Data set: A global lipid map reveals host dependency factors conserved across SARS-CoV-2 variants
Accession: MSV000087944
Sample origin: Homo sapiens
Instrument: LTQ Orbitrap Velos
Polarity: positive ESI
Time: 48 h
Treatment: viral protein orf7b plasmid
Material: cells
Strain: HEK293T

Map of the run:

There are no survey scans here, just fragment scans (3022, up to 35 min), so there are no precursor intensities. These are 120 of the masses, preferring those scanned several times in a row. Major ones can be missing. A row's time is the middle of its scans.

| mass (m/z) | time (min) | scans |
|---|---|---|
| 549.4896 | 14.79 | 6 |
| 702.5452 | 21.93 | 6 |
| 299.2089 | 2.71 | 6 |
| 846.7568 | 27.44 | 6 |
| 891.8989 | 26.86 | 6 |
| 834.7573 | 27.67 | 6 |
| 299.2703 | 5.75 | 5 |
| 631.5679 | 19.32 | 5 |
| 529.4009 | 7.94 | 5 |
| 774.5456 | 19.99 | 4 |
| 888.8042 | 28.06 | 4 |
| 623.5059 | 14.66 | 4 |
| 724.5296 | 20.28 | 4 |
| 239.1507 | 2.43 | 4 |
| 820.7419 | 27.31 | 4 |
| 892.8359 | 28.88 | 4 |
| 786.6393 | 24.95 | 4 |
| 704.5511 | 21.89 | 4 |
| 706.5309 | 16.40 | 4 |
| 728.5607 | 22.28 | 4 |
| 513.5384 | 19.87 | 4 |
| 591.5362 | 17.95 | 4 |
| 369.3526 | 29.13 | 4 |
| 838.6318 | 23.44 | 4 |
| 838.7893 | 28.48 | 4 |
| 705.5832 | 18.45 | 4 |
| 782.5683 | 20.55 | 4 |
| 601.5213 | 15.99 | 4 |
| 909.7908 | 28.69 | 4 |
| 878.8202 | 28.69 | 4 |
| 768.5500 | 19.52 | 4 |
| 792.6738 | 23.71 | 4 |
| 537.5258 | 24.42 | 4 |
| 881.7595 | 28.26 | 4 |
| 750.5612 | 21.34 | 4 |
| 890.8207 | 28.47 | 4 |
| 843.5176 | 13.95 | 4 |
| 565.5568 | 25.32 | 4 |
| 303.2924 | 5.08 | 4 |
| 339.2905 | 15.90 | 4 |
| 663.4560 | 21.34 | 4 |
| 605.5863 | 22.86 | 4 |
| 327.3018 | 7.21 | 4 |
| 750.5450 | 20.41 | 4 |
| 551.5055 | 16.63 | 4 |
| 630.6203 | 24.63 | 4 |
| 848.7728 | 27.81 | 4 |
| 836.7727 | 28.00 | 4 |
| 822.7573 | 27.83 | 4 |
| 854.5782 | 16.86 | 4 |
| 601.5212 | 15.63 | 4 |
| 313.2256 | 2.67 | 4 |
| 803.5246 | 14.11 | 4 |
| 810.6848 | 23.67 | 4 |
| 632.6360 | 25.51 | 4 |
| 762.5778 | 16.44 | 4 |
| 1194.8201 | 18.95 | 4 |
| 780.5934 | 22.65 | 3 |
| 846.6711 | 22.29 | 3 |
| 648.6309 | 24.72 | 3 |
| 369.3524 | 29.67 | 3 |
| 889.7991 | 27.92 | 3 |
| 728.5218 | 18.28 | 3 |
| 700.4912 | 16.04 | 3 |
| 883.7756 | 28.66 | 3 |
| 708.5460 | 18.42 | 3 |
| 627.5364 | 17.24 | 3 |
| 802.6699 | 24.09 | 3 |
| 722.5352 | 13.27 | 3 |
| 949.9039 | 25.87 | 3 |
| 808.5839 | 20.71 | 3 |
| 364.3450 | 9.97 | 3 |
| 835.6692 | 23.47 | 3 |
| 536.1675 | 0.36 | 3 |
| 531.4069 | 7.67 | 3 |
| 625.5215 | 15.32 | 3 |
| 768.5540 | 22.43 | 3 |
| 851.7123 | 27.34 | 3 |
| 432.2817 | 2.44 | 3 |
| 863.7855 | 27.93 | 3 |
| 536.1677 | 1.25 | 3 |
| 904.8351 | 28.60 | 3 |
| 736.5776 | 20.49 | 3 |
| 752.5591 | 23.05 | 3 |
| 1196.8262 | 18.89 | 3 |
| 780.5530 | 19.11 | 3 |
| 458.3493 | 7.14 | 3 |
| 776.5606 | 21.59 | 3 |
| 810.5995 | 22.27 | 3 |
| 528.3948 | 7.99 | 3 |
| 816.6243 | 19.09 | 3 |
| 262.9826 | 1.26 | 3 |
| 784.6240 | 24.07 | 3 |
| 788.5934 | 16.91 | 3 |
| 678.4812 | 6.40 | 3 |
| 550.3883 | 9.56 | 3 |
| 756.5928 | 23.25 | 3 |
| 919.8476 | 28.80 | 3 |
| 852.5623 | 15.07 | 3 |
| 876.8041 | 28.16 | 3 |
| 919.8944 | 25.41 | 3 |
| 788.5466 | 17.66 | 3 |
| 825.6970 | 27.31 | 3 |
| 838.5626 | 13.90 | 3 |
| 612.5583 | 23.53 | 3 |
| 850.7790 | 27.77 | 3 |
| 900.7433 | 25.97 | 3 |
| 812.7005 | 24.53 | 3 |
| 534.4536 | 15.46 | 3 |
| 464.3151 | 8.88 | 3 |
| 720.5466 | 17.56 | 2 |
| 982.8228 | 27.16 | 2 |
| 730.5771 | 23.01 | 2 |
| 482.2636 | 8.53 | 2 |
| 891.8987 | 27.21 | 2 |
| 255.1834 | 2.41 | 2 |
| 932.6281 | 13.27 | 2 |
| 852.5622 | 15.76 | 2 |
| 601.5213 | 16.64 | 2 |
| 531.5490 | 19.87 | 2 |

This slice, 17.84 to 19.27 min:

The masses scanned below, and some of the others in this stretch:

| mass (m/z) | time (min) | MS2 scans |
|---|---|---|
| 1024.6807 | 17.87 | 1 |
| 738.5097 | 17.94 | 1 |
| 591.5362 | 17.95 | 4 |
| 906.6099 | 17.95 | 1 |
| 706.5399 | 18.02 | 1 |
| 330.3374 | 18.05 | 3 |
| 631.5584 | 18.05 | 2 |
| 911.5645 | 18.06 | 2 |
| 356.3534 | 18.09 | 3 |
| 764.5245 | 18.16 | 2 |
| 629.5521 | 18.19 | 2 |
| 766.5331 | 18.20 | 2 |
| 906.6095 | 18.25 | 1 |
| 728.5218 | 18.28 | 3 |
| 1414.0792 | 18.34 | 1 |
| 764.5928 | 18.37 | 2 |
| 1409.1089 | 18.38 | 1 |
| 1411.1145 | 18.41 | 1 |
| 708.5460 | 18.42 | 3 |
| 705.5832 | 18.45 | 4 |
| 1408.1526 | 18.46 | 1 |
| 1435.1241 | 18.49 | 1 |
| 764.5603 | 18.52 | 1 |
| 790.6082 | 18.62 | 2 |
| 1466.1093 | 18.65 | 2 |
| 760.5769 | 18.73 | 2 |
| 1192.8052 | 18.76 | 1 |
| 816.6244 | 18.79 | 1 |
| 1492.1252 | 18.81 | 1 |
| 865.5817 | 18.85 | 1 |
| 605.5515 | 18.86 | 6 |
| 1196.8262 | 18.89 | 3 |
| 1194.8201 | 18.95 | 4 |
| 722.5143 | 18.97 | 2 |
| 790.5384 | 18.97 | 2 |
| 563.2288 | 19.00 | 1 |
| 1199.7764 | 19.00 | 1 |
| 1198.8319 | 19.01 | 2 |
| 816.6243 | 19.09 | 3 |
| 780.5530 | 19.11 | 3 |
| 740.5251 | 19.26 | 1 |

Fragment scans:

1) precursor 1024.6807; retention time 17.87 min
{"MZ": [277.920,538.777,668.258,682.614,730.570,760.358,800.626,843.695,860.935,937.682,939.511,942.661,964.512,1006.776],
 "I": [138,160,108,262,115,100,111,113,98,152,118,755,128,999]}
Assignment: Ion formula probably C52H98NO18+. This scan alone may not settle the call.

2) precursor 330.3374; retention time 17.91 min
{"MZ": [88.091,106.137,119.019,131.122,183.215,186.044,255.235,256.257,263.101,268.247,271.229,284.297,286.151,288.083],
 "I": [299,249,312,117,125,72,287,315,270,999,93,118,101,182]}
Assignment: Ion formula probably C20H44NO2+. Some main peaks are unassigned, so the spectrum may be mixed.

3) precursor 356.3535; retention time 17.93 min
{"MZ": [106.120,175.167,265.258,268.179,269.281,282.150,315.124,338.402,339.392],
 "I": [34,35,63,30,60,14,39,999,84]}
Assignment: The ion is C22H46NO2+. Some main peaks are unassigned, so the spectrum may be mixed.

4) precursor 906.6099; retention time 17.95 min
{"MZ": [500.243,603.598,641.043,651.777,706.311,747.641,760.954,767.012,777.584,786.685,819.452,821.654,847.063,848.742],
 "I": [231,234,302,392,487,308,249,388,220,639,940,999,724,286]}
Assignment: Ion formula probably C47H89NO13P+. Some main peaks are unassigned, so the spectrum may be mixed.

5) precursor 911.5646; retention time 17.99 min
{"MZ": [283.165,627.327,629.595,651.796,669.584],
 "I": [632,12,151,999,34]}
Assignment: Ion formula probably C47H85NaO13P+. This scan alone may not settle the call. Some main peaks are unassigned, so the spectrum may be mixed.

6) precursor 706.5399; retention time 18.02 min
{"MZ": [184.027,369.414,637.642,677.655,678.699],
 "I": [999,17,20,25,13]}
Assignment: Ion formula probably C38H77NO8P+. This scan alone may not settle the call.

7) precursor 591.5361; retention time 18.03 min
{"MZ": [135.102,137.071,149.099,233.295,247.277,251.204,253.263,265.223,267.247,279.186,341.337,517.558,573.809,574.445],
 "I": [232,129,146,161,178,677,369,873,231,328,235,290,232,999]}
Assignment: Ion formula probably C38H71O4+. Some main peaks are unassigned, so the spectrum may be mixed.

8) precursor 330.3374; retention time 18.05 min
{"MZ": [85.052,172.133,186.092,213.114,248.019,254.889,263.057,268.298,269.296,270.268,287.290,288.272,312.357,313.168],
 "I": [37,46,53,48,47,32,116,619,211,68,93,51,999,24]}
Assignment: Ion formula probably C20H44NO2+. This scan alone may not settle the call. Some main peaks are unassigned, so the spectrum may be mixed.

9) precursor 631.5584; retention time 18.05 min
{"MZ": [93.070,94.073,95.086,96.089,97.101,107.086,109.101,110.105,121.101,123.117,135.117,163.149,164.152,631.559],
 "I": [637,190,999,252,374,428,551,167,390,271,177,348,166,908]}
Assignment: Candidate ion formulas, none certain: C43H71N2O+, score 0.25. Small ions: 163.149 C12H19+, 135.117 C10H15+, 123.117 C9H15+, 121.101 C9H13+, 109.101 C8H13+, 107.086 C8H11+, 97.101 C7H13+, 95.086 C7H11+, 93.070 C7H9+.

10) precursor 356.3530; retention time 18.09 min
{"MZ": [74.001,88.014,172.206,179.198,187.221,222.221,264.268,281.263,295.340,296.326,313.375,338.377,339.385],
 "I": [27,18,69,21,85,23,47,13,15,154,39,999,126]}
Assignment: Ion formula probably C22H46NO2+. Some main peaks are unassigned, so the spectrum may be mixed.

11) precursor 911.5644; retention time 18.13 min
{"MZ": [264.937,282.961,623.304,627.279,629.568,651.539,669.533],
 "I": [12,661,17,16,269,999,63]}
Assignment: C47H85NaO13P+; most likely C47H85O13P as [M+Na]+. No structure assigned. This scan alone may not settle the call.
Peak formulas, by exact mass:
  669.533 C39H73O8+
  651.539 C43H71O4+
  629.568 C45H73O+

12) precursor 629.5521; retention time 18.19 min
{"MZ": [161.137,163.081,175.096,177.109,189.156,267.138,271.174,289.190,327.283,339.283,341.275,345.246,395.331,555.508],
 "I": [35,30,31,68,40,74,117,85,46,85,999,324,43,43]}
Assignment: Ion formula probably C41H73O4+. This scan alone may not settle the call. Some main peaks are unassigned, so the spectrum may be mixed.

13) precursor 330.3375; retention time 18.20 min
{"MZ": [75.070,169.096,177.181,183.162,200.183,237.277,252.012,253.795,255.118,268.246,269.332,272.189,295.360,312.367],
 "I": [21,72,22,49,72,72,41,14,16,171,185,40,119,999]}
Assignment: Ion formula probably C20H44NO2+. Some main peaks are unassigned, so the spectrum may be mixed.

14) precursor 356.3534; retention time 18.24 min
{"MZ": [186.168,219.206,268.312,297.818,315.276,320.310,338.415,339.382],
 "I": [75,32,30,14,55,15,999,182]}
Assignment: The ion is C22H46NO2+. Some main peaks are unassigned, so the spectrum may be mixed.

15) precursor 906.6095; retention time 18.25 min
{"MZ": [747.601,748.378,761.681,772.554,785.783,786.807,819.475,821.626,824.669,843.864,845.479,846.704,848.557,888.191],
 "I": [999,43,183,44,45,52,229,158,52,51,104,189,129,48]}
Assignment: Tentatively the lipid PI O-38:4;O (C47H85O13P, [M+NH4]+).
Peak formulas, by exact mass:
  747.601 C42H83O10+

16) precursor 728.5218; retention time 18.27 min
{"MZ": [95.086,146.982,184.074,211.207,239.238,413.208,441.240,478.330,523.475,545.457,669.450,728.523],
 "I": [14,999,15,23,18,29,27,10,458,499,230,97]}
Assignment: C38H76NNaO8P+; most likely C38H76NO8P as [M+Na]+. No structure assigned. Class: Glycerophospholipids.
Peak formulas, by exact mass:
  728.523 C38H76NNaO8P+ precursor
  669.450 C35H67NaO8P+ loss of C3H9N
  545.457 C33H62NaO4+
  523.475 C33H63O4+
  146.982 C2H5NaO4P+

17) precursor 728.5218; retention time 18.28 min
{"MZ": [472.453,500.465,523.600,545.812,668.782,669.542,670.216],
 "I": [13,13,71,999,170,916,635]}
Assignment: The ion is C38H76NNaO8P+. This scan alone may not settle the call. Some main peaks are unassigned, so the spectrum may be mixed.

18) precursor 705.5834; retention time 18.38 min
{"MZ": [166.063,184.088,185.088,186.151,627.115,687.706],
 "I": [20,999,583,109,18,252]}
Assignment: Ion formula probably C47H77O4+.
Peak formulas, by exact mass:
  184.088 C13H12O+•

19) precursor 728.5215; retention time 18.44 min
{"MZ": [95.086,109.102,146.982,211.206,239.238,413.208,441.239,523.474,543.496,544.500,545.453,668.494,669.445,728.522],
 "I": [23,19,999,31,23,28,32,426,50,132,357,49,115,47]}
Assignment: C38H76NNaO8P+; most likely C38H76NO8P as [M+Na]+. No structure assigned.
Peak formulas, by exact mass:
  728.522 C38H76NNaO8P+ precursor
  523.474 C33H63O4+
  146.982 C2H5NaO4P+

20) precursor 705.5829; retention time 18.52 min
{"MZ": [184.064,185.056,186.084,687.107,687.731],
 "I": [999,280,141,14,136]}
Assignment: Ion formula probably C47H77O4+. This scan alone may not settle the call. Some main peaks are unassigned, so the spectrum may be mixed.

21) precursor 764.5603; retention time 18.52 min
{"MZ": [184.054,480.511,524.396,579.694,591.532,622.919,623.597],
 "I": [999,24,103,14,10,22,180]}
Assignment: Ion formula probably C44H79NO7P+. Some main peaks are unassigned, so the spectrum may be mixed.

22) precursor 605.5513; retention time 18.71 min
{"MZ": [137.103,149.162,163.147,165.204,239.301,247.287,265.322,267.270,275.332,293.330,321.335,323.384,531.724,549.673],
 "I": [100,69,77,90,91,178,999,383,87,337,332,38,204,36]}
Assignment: Ion formula probably C39H73O4+. This scan alone may not settle the call. Some main peaks are unassigned, so the spectrum may be mixed.

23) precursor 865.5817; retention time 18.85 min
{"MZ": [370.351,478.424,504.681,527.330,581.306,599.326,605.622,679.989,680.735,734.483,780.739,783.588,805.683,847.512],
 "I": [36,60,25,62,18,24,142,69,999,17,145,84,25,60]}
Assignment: Ion formula probably C45H86O13P+. This ion alone may not settle the call. Some main peaks are unassigned, so the spectrum may be mixed.

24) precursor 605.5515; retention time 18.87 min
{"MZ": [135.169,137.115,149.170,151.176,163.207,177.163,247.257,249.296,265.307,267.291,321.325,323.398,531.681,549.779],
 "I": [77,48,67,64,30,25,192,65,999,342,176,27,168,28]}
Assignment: The ion is C39H73O4+. This scan alone may not settle the call. Some main peaks are unassigned, so the spectrum may be mixed.

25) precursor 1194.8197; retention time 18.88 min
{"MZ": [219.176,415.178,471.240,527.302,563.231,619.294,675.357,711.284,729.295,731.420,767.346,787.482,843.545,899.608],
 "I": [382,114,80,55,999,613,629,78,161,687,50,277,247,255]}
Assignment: Ion formula probably C73H112NO12+.
Peak formulas, by exact mass:
  899.608 C56H83O9+
  843.545 C52H75O9+
  787.482 C48H67O9+
  731.420 C44H59O9+
  729.295 C41H45O12+
  675.357 C40H51O9+
  471.240 C27H35O7+
  415.178 C23H27O7+
  219.176 C15H23O+

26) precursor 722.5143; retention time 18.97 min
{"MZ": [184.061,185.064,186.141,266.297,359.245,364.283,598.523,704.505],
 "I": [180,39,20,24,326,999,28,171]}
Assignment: Ion formula probably C41H73NO7P+. This scan alone may not settle the call.

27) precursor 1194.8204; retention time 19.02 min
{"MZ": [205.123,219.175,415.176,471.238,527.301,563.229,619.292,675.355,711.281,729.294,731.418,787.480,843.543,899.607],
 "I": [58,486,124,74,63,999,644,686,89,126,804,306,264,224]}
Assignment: Ion formula probably C73H112NO12+.
Peak formulas, by exact mass:
  899.607 C56H83O9+
  843.543 C52H75O9+
  787.480 C48H67O9+
  731.418 C44H59O9+
  729.294 C41H45O12+
  675.355 C40H51O9+
  415.176 C23H27O7+
  219.175 C15H23O+
  205.123 C13H17O2+

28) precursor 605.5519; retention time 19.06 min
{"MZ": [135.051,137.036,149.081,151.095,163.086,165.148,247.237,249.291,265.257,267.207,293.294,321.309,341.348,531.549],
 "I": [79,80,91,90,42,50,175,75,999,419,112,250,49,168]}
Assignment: Ion formula probably C39H73O4+. Some main peaks are unassigned, so the spectrum may be mixed.

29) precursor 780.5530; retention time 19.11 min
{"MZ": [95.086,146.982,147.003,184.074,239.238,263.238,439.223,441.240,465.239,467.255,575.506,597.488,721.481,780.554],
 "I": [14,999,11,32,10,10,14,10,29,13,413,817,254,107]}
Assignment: C42H80NNaO8P+; most likely C42H80NO8P as [M+Na]+. No structure assigned. Class: Glycerophospholipids.
Peak formulas, by exact mass:
  780.554 C42H80NNaO8P+ precursor
  721.481 C39H71NaO8P+ loss of C3H9N
  575.506 C37H67O4+
  146.982 C2H5NaO4P+

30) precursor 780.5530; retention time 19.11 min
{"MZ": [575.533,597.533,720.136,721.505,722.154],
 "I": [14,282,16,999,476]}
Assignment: Ion formula probably C42H80NNaO8P+.
Peak formulas, by exact mass:
  721.505 C39H73NNaO7P+•

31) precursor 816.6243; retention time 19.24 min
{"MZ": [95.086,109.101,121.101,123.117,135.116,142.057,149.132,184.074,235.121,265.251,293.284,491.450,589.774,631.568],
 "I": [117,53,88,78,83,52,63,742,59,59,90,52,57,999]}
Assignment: Small ions: 109.101 C8H13+, 95.086 C7H11+.

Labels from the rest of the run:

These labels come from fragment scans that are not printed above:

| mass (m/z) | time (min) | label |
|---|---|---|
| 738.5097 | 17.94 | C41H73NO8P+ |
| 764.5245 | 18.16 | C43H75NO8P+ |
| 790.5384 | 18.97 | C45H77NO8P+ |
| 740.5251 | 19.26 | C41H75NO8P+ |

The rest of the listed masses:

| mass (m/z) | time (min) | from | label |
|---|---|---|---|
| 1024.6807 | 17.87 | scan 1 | tentatively C52H98NO18+ |
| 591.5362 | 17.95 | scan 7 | tentatively C38H71O4+ (the spectrum may be mixed) |
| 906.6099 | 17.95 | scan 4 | tentatively C47H89NO13P+ (the spectrum may be mixed) |
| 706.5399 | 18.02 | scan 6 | tentatively C38H77NO8P+ |
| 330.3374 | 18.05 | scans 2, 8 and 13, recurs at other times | tentatively C20H44NO2+ (the spectrum may be mixed) (perhaps background, or a peak's tail) |
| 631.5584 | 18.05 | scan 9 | not assigned |
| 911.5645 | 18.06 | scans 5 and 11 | probably C47H85O13P [M+Na]+ |
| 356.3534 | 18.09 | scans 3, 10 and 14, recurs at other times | probably C22H46NO2+ (the spectrum may be mixed) (perhaps background, or a peak's tail) |
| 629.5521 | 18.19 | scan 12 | tentatively C41H73O4+ (the spectrum may be mixed) |
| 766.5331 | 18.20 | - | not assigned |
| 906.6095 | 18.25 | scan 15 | tentatively PI O-38:4;O, C47H85O13P [M+NH4]+ |
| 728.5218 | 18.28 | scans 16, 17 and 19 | probably C38H76NO8P [M+Na]+ |
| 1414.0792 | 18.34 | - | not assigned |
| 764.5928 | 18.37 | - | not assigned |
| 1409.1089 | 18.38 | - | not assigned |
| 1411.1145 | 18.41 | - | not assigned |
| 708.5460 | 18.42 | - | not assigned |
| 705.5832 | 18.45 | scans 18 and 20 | tentatively C47H77O4+ |
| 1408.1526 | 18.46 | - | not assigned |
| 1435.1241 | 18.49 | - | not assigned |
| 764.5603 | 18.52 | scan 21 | tentatively C44H79NO7P+ (the spectrum may be mixed) |
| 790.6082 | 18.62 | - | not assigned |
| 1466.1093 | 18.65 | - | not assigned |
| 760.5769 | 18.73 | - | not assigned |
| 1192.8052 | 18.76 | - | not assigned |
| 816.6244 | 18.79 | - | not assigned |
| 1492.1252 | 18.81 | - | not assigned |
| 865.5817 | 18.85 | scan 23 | tentatively C45H86O13P+ (the spectrum may be mixed) |
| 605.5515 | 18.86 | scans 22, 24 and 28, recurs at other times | tentatively C39H73O4+ (the spectrum may be mixed) (perhaps background, or a peak's tail) |
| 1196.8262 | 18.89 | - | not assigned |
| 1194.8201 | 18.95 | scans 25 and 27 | tentatively C73H112NO12+ |
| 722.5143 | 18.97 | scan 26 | tentatively C41H73NO7P+ |
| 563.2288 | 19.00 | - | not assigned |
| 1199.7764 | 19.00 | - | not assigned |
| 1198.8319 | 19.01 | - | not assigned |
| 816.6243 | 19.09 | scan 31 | not assigned |
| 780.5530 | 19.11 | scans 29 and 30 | probably C42H80NO8P [M+Na]+ |